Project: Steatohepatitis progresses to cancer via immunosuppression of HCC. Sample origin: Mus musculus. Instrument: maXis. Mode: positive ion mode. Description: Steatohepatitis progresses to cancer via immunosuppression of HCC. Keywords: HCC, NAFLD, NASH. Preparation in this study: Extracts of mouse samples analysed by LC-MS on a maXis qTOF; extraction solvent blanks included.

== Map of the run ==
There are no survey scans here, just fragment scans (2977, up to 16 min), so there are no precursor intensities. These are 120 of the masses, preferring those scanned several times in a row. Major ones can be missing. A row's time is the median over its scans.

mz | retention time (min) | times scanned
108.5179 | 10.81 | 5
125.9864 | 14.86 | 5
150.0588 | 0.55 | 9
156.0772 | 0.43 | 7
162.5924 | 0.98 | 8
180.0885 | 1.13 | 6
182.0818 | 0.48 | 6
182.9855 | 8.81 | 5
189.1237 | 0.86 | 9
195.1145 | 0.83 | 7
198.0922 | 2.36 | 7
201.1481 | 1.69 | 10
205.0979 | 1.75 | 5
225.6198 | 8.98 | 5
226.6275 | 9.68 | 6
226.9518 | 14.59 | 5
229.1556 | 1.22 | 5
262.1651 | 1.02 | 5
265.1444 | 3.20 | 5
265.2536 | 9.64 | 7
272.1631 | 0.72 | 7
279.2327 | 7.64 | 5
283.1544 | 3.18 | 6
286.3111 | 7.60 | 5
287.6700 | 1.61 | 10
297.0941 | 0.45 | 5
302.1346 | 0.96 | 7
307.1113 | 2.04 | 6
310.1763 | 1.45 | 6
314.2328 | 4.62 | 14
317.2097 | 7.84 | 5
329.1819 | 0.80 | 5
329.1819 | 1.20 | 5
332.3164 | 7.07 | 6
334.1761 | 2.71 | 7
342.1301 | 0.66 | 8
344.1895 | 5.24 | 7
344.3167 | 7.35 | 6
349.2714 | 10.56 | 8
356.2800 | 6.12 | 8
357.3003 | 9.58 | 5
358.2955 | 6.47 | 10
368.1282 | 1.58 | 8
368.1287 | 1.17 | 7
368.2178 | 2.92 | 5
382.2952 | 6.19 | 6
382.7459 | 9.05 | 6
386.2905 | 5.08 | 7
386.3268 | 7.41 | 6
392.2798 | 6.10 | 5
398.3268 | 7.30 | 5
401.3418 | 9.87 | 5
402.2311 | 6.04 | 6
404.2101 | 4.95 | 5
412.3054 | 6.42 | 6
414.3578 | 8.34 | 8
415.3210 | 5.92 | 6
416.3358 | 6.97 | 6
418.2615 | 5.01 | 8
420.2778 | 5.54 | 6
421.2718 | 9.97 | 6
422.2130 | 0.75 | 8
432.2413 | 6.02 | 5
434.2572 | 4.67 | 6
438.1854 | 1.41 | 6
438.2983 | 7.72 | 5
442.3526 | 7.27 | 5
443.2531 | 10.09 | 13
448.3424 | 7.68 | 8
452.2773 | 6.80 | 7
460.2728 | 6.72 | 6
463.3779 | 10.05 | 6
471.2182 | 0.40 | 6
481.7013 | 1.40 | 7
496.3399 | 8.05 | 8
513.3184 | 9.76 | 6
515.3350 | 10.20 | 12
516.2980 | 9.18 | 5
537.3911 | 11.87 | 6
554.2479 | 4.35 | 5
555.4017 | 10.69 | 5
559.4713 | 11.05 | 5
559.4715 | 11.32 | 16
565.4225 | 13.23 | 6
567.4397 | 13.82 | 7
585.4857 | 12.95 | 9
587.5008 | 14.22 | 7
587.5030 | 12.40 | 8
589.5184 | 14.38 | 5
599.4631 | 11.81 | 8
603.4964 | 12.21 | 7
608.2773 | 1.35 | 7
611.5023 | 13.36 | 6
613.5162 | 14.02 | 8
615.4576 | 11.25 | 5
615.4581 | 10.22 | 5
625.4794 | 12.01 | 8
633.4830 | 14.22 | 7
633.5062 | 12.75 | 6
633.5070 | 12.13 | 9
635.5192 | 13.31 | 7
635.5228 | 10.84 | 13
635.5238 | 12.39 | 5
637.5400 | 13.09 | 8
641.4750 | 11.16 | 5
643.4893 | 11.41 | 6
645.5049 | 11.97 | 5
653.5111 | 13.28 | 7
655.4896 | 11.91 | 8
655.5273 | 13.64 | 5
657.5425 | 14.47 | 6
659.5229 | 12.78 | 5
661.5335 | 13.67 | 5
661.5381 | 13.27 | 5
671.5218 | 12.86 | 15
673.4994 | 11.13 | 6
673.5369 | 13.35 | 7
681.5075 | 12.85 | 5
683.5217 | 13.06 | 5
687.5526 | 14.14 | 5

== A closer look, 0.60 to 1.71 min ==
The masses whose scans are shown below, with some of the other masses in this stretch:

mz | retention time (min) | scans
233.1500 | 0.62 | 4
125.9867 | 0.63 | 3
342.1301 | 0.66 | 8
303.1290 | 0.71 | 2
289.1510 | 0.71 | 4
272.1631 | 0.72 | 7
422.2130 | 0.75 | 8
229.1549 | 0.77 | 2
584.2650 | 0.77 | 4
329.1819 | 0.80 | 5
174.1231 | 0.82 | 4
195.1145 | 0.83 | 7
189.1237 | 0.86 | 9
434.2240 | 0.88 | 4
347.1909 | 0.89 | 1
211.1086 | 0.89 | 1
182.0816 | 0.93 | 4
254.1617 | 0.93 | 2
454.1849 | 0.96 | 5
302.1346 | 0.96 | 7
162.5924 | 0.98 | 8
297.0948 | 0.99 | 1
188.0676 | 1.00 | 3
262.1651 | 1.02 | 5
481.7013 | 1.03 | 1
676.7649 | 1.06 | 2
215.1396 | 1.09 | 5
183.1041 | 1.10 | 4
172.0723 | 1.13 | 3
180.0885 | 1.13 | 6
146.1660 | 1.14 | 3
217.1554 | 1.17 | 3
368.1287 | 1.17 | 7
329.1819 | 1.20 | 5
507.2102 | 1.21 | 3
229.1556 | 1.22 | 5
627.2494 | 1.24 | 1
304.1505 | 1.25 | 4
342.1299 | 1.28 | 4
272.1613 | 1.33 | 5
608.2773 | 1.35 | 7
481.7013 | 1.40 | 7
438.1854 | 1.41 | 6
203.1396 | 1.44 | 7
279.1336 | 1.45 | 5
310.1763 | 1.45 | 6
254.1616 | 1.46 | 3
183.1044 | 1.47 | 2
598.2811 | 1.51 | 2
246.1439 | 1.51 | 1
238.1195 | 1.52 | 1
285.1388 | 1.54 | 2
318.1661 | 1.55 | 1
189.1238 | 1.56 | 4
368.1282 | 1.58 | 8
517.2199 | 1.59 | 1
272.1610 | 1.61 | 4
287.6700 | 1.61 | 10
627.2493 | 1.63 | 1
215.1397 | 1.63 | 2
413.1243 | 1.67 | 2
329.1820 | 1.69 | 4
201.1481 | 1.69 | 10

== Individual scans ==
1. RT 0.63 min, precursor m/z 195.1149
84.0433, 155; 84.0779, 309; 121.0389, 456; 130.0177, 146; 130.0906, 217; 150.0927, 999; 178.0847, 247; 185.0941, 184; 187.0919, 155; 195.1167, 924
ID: Mass differences fit CH3NO to 150.0927.

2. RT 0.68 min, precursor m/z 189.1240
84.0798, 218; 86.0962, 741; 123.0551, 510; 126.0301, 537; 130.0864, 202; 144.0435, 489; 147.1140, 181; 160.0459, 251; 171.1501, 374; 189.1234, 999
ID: Ion C8H17N2O3+, likely [M+H]+ of C8H16N2O3; structure open.

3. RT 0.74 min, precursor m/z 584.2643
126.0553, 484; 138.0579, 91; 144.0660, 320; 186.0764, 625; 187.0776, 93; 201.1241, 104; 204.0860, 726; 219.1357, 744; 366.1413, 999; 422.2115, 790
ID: Ion C23H42N3O14+, likely [M+H]+ of C23H41N3O14; structure open.
Peak formulas, by exact mass:
  422.2115 C17H32N3O9+
  366.1413 C14H24NO10+
  219.1357 C9H19N2O4+
  204.0860 C8H14NO5+
  201.1241 C9H17N2O3+
  186.0764 C8H12NO4+
  144.0660 C6H10NO3+
  126.0553 C6H8NO2+

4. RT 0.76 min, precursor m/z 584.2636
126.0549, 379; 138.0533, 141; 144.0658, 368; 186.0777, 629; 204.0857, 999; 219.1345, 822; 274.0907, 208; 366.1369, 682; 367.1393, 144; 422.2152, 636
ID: Ion C23H42N3O14+, likely [M+H]+ of C23H41N3O14; structure open.
Peak formulas, by exact mass:
  422.2152 C17H32N3O9+
  366.1369 C9H24N3O12+
  274.0907 C11H16NO7+
  219.1345 C9H19N2O4+
  204.0857 C8H14NO5+
  186.0777 C11H10N2O+•
  144.0658 C6H10NO3+
  126.0549 C6H8NO2+

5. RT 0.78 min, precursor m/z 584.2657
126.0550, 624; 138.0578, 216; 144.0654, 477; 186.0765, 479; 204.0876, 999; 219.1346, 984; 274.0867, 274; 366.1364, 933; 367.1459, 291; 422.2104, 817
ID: Ion C23H42N3O14+, likely [M+H]+ of C23H41N3O14; structure open.
Peak formulas, by exact mass:
  366.1364 C9H24N3O12+
  219.1346 C9H19N2O4+
  204.0876 C8H14NO5+
  186.0765 C8H12NO4+
  144.0654 C6H10NO3+
  126.0550 C6H8NO2+

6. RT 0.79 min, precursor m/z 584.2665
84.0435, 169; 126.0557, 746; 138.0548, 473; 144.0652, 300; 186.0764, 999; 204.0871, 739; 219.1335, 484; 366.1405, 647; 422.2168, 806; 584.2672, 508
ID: Ion C23H42N3O14+, likely [M+H]+ of C23H41N3O14; structure open.
Peak formulas, by exact mass:
  584.2672 C23H42N3O14+ precursor
  422.2168 C22H32NO7+
  366.1405 C14H24NO10+
  219.1335 C9H19N2O4+
  204.0871 C8H14NO5+
  186.0764 C8H12NO4+
  144.0652 C6H10NO3+
  138.0548 C7H8NO2+
  126.0557 C6H8NO2+
  84.0435 C4H6NO+

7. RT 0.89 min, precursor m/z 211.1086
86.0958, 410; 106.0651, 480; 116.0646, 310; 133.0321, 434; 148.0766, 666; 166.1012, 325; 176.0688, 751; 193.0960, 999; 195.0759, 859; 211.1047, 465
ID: Ion formula probably C10H15N2O3+.

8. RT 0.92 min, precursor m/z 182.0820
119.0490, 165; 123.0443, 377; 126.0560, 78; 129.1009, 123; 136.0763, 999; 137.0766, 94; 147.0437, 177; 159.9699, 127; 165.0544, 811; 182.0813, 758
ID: Tentative: Tyrosine (C9H11NO3, [M+H]+), NC(Cc1ccc(O)cc1)C(=O)O, or a close isomer.
Peak formulas, by exact mass:
  182.0813 C9H12NO3+ precursor
  165.0544 C9H9O3+
  147.0437 C9H7O2+
  136.0763 C8H10NO+
  123.0443 C7H7O2+
  119.0490 C8H7O+

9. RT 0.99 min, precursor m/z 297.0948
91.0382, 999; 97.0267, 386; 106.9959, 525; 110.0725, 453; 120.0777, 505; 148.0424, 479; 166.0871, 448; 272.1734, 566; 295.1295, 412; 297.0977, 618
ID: Fragments with one fitting formula: 91.0382 C3H7O3+.

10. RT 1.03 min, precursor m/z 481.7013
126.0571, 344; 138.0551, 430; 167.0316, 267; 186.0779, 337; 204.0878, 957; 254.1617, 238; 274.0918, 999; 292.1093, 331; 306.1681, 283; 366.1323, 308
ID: No confident match or formula.

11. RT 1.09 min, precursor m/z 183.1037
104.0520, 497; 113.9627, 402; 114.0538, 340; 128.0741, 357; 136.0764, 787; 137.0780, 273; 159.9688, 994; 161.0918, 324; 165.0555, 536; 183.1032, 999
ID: Unknown.

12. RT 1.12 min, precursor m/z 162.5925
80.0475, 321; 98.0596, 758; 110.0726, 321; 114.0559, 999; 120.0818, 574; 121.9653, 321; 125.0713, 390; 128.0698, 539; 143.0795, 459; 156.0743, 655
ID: Unassigned.

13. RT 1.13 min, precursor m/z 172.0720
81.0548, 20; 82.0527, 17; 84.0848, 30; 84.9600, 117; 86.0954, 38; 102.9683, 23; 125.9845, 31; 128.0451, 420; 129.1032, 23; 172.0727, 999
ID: Metronidazole, Cc1ncc([N+](=O)[O-])n1CCO; C6H9N3O3, [M+H]+. No standard was run.
Candidates for C6H9N3O3 [M+H]+, with the chance of each:
  0.92 Metronidazole, Cc1ncc([N+](=O)[O-])n1CCO
  0.08 none of these
Peak formulas, by exact mass:
  172.0727 C6H10N3O3+ precursor
  128.0451 C4H6N3O2+

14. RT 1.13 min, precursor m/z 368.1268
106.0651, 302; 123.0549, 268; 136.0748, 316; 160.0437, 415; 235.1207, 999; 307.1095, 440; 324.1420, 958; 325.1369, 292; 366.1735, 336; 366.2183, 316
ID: Ion formula probably C16H22N3O5S+. This spectrum alone may not be enough to confirm it.
Candidates for C16H21N3O5S [M+H]+, with the chance of each:
  0.29 CC1(C)SC(C(NC(=O)C(N)c2ccccc2)C(=O)O)NC1C(=O)O
  0.71 none of these
Peak formulas, by exact mass:
  307.1095 C15H19N2O3S+
  235.1207 C13H17NO3+•
  160.0437 C6H10NO2S+
  136.0748 C8H10NO+
  123.0549 C6H7N2O+
  106.0651 C7H8N+

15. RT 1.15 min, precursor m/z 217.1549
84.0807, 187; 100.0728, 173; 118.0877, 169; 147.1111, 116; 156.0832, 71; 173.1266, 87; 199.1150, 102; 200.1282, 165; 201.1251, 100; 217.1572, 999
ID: Mass differences fit NH3 to 200.1282. Fragments with one fitting formula: 84.0807 C5H10N+. Possible markers: 84.0807 (lysine or pipecolate immonium).

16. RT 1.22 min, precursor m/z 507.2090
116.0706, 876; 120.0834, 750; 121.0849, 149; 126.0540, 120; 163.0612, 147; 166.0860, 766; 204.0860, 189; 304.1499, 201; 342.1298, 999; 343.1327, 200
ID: Ion C23H31N4O9+, likely [M+H]+ of C23H30N4O9; structure open.
Peak formulas, by exact mass:
  342.1298 C14H20N3O7+
  304.1499 C12H22N3O6+
  204.0860 C8H14NO5+
  166.0860 C9H12NO2+
  116.0706 C5H10NO2+

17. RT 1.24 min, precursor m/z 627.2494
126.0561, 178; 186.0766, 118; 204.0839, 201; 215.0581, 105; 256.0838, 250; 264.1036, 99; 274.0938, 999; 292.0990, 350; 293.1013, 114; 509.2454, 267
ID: Fragments with one fitting formula: 126.0561 C6H8NO2+.

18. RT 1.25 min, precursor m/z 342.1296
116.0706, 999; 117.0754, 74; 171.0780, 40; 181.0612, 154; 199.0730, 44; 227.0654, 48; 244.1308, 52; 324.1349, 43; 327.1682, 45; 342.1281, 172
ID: Ion formula probably C14H20N3O7+.
Candidates, with the chance of each:
  0.09 Glu-Asp-Pro, NC(CCC(=O)O)C(=O)NC(CC(=O)O)C(=O)N1CCCC1C(=O)O as [M+H-H2O]+
  0.03 O=C(O)CC(NC(=O)C1CCC(=O)N1)C(=O)N1CCCC1C(=O)O as [M+H]+ (in silico)
  0.88 none of these
Peak formulas, by exact mass:
  342.1281 C14H20N3O7+ precursor
  227.0654 C9H11N2O5+
  181.0612 C8H9N2O3+
  116.0706 C5H10NO2+

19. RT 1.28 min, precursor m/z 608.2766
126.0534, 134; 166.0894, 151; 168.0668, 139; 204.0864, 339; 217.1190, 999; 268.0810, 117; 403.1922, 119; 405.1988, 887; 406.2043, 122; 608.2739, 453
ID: Ion formula probably C24H42N5O13+.
Candidates for C24H41N5O13 [M+H]+, with the chance of each:
  0.08 CC(=O)NC1C(OC(C)C(NC(=O)C2CCCN2C(=O)C(NC(=O)C(N)CO)C(C)O)C(=O)O)OC(CO)C(O)C1O (in silico)
  0.04 COC(=O)C(CO)NC(=O)C(C)NC(=O)C(CC(=O)NC1OC(CO)C(O)C(O)C1NC(C)=O)NC(=O)OC(C)(C)C
  0.88 none of these
Peak formulas, by exact mass:
  608.2739 C24H42N5O13+ precursor
  405.1988 C16H29N4O8+
  403.1922 C14H31N2O11+
  268.0810 C12H14NO6+
  217.1190 C9H17N2O4+
  204.0864 C8H14NO5+
  168.0668 C8H10NO3+
  126.0534 C4H6N4O+•

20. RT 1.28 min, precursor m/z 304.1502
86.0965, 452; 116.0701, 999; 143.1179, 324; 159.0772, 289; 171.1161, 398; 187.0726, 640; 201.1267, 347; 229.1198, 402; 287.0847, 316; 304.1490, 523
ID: Ion C12H22N3O6+, likely [M+H]+ of C12H21N3O6; structure open.
Peak formulas, by exact mass:
  304.1490 C12H22N3O6+ precursor
  229.1198 C10H17N2O4+
  187.0726 C7H11N2O4+
  159.0772 C6H11N2O3+
  143.1179 C7H15N2O+
  116.0701 C5H10NO2+
  86.0965 C5H12N+

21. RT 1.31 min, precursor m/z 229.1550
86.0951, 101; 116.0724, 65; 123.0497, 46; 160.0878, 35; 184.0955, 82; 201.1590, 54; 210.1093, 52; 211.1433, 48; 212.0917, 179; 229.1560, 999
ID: Ion formula probably C11H21N2O3+.

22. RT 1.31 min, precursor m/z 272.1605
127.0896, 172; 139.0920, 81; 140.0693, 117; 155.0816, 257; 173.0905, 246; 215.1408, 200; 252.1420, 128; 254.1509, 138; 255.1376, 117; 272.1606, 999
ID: Ion formula probably C12H22N3O4+. This scan alone may not settle the call.

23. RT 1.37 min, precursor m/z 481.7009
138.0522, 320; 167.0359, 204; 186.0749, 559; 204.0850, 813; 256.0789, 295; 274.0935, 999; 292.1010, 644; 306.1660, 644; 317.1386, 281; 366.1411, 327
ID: No annotation.

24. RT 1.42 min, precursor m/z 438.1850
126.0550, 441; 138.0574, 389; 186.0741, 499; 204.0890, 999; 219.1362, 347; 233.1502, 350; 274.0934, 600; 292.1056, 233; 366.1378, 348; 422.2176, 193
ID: Unassigned.

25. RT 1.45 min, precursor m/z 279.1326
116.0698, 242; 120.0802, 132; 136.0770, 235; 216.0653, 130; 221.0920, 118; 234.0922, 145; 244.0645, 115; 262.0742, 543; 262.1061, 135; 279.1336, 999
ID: Ion formula probably C14H19N2O4+. This scan alone may not settle the call.

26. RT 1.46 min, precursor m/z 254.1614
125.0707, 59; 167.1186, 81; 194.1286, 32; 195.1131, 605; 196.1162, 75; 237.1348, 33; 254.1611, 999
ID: Ion formula C11H20N5O2+; adduct and structure open.
Peak formulas, by exact mass:
  254.1611 C11H20N5O2+ precursor
  237.1348 C11H17N4O2+
  195.1131 C10H15N2O2+
  194.1286 C10H16N3O+
  167.1186 C9H15N2O+
  125.0707 C6H9N2O+

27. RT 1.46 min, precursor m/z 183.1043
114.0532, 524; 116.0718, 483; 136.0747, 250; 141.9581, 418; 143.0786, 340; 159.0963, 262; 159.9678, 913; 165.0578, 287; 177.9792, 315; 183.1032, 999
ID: Unknown.

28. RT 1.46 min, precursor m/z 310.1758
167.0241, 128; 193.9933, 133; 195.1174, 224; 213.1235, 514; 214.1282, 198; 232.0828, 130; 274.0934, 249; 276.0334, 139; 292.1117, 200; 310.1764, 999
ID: Ion formula probably C15H24N3O4+. This scan alone may not settle the call.

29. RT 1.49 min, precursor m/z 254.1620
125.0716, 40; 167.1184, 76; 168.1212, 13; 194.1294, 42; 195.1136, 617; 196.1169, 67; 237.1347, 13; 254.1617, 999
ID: Ion C11H20N5O2+, likely [M+H]+ of C11H19N5O2; structure open. Class: Carboxylic acids and derivatives.
Candidates for C11H19N5O2 [M+H]+, with the chance of each:
  0.59 Verpacamide A, NC(N)=NCCCC1NC(=O)C2CCCN2C1=O
  0.41 none of these
Peak formulas, by exact mass:
  254.1617 C11H20N5O2+ precursor
  195.1136 C10H15N2O2+
  194.1294 C10H16N3O+
  167.1184 C9H15N2O+
  125.0716 C6H9N2O+

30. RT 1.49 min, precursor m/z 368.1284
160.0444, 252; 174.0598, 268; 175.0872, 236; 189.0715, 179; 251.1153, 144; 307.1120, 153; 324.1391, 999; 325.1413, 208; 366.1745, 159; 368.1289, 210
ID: Ion C16H22N3O5S+, likely [M+H]+ of C16H21N3O5S; structure open.
Candidates for C16H21N3O5S [M+H]+, with the chance of each:
  0.51 CC1(C)SC(C(NC(=O)C(N)c2ccccc2)C(=O)O)NC1C(=O)O
  0.49 none of these
Peak formulas, by exact mass:
  368.1289 C16H22N3O5S+ precursor
  324.1391 C15H22N3O3S+
  307.1120 C15H19N2O3S+
  251.1153 C13H17NO4+•
  175.0872 C10H11N2O+

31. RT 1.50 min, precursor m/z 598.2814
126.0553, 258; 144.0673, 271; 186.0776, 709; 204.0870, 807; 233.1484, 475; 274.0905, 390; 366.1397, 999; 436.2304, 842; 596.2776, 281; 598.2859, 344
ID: Ion C24H44N3O14+, likely [M+H]+ of C24H43N3O14; structure open.
Candidates for C24H43N3O14 [M+H]+, with the chance of each:
  0.11 CCC(C)C(NC(=O)C(N)C(C)OC1OC(CO)C(O)C(OC2OC(CO)C(O)C(O)C2O)C1NC(C)=O)C(=O)O (in silico)
  0.04 CC(=O)NC1C(OC(C)C(N)C(=O)NC(CC(C)C)C(=O)O)OC(CO)C(O)C1OC1OC(CO)C(O)C(O)C1O (in silico)
  0.85 none of these
Peak formulas, by exact mass:
  598.2859 C24H44N3O14+ precursor
  436.2304 C18H34N3O9+
  366.1397 C14H24NO10+
  233.1484 C10H21N2O4+
  204.0870 C8H14NO5+
  144.0673 C9H8N2+•
  126.0553 C6H8NO2+

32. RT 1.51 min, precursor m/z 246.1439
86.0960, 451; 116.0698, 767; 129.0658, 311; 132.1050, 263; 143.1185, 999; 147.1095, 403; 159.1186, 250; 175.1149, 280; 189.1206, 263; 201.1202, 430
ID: Ion formula C10H20N3O4+; adduct and structure open. This scan alone may not settle the call.

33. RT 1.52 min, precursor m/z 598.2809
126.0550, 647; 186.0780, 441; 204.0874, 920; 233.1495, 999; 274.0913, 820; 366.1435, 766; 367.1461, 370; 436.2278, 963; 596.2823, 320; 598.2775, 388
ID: Ion C24H44N3O14+, likely [M+H]+ of C24H43N3O14; structure open.
Candidates for C24H43N3O14 [M+H]+, with the chance of each:
  0.11 CCC(C)C(NC(=O)C(N)C(C)OC1OC(CO)C(O)C(OC2OC(CO)C(O)C(O)C2O)C1NC(C)=O)C(=O)O (in silico)
  0.04 CC(=O)NC1C(OC(C)C(N)C(=O)NC(CC(C)C)C(=O)O)OC(CO)C(O)C1OC1OC(CO)C(O)C(O)C1O (in silico)
  0.85 none of these
Peak formulas, by exact mass:
  598.2775 C24H44N3O14+ precursor
  436.2278 C18H34N3O9+
  274.0913 C11H16NO7+
  233.1495 C10H21N2O4+
  204.0874 C8H14NO5+
  186.0780 C11H10N2O+•
  126.0550 C6H8NO2+

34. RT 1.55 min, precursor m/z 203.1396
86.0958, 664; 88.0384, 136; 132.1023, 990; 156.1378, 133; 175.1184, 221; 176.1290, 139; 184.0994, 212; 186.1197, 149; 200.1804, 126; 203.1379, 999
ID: Ion C9H19N2O3+, likely [M+H]+ of C9H18N2O3; structure open.
Candidates for C9H18N2O3 [M+H]+, with the chance of each:
  0.25 Ala-Leu, CC(C)CC(NC(=O)C(C)N)C(=O)O
  0.18 H-Beta-Ala-Leu-OH, CC(C)CC(NC(=O)CCN)C(=O)O
  0.15 Ala-Ile, CCC(C)C(NC(=O)C(C)N)C(=O)O
  0.42 none of these
Peak formulas, by exact mass:
  203.1379 C9H19N2O3+ precursor
  176.1290 C8H18NO3+
  132.1023 C6H14NO2+
  88.0384 C3H6NO2+
  86.0958 C5H12N+

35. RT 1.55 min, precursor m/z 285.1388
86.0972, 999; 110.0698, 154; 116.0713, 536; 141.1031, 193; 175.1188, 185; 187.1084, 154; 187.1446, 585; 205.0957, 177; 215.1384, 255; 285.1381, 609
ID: Fragments with one fitting formula: 141.1031 C7H13N2O+, 116.0713 C5H10NO2+, 86.0972 C5H12N+. Possible markers: 86.0972 (leucine or isoleucine immonium).

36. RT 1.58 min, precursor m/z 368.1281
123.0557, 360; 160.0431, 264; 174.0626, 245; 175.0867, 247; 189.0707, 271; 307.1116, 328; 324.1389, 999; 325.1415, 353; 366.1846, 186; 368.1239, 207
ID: Ion C16H22N3O5S+, likely [M+H]+ of C16H21N3O5S; structure open.
Candidates for C16H21N3O5S [M+H]+, with the chance of each:
  0.51 CC1(C)SC(C(NC(=O)C(N)c2ccccc2)C(=O)O)NC1C(=O)O
  0.49 none of these
Peak formulas, by exact mass:
  368.1239 C16H22N3O5S+ precursor
  324.1389 C15H22N3O3S+
  307.1116 C15H19N2O3S+
  175.0867 C10H11N2O+
  160.0431 C6H10NO2S+
  123.0557 C6H7N2O+

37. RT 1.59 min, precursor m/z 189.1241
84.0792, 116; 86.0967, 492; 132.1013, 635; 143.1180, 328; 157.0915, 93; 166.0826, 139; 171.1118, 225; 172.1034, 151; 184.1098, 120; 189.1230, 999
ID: Ion C8H17N2O3+, likely [M+H]+ of C8H16N2O3; structure open.
Candidates for C8H16N2O3 [M+H]+, with the chance of each:
  0.18 Gly-Ile, CCC(C)C(NC(=O)CN)C(=O)O
  0.10 Gly-Leu, CC(C)CC(NC(=O)CN)C(=O)O
  0.72 none of these
Peak formulas, by exact mass:
  189.1230 C8H17N2O3+ precursor
  171.1118 C8H15N2O2+
  143.1180 C7H15N2O+
  132.1013 C6H14NO2+
  86.0967 C5H12N+

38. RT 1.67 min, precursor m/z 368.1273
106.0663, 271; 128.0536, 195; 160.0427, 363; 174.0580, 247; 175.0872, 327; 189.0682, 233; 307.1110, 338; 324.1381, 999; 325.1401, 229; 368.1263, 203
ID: Ion C16H22N3O5S+, likely [M+H]+ of C16H21N3O5S; structure open. Class: Carboxylic acids and derivatives.
Candidates for C16H21N3O5S [M+H]+, with the chance of each:
  0.51 CC1(C)SC(C(NC(=O)C(N)c2ccccc2)C(=O)O)NC1C(=O)O
  0.49 none of these
Peak formulas, by exact mass:
  368.1263 C16H22N3O5S+ precursor
  324.1381 C15H22N3O3S+
  307.1110 C15H19N2O3S+
  189.0682 C7H13N2O2S+
  175.0872 C10H11N2O+
  174.0580 C7H12NO2S+
  160.0427 C6H10NO2S+
  128.0536 C6H10NS+
  106.0663 C7H8N+

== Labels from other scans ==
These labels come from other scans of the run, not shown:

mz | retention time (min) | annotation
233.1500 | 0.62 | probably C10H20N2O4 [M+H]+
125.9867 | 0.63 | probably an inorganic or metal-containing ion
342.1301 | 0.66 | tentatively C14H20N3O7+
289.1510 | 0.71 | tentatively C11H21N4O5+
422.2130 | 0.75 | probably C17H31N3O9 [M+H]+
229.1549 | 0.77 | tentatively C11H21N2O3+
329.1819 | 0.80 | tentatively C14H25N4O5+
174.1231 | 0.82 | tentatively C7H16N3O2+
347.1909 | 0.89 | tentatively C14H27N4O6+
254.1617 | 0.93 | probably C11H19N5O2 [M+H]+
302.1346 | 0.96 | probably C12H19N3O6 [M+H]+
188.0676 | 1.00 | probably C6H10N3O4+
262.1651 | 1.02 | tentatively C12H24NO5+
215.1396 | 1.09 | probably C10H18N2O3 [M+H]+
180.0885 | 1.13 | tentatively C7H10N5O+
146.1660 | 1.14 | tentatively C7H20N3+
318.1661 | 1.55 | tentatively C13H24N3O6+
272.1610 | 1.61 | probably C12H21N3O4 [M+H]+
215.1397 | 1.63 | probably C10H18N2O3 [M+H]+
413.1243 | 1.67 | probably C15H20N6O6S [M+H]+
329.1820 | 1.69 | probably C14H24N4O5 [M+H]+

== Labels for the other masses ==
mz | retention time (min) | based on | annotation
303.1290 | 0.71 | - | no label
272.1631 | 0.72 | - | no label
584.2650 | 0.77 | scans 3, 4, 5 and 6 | probably C23H41N3O14 [M+H]+
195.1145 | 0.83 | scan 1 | no label
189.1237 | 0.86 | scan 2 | probably C8H16N2O3 [M+H]+
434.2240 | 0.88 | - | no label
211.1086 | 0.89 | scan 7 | tentatively C10H15N2O3+
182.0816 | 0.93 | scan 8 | tentatively Tyrosine or an isomer, C9H11NO3 [M+H]+
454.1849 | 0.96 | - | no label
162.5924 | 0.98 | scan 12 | no label
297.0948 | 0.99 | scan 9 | no label
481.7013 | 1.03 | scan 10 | no label
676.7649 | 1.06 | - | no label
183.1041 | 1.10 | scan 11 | no label
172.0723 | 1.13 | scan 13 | Metronidazole, C6H9N3O3 [M+H]+
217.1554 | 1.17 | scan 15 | no label
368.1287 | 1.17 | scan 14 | tentatively C16H22N3O5S+
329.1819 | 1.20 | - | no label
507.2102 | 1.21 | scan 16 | probably C23H30N4O9 [M+H]+
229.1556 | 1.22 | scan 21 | tentatively C11H21N2O3+
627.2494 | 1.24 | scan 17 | no label
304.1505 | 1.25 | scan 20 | probably C12H21N3O6 [M+H]+
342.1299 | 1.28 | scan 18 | tentatively C14H20N3O7+
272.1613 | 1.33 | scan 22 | tentatively C12H22N3O4+
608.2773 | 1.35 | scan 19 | tentatively C24H42N5O13+
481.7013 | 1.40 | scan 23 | no label
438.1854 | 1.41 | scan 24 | no label
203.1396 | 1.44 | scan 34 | probably C9H18N2O3 [M+H]+
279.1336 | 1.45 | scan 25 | tentatively C14H19N2O4+
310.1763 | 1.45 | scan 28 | tentatively C15H24N3O4+
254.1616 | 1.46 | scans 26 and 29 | probably C11H19N5O2 [M+H]+
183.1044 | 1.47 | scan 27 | no label
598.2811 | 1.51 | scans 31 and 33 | probably C24H43N3O14 [M+H]+
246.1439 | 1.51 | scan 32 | probably C10H20N3O4+
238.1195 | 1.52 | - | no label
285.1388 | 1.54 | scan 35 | no label
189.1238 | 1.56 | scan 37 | probably C8H16N2O3 [M+H]+
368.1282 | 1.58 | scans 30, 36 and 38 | probably C16H21N3O5S [M+H]+
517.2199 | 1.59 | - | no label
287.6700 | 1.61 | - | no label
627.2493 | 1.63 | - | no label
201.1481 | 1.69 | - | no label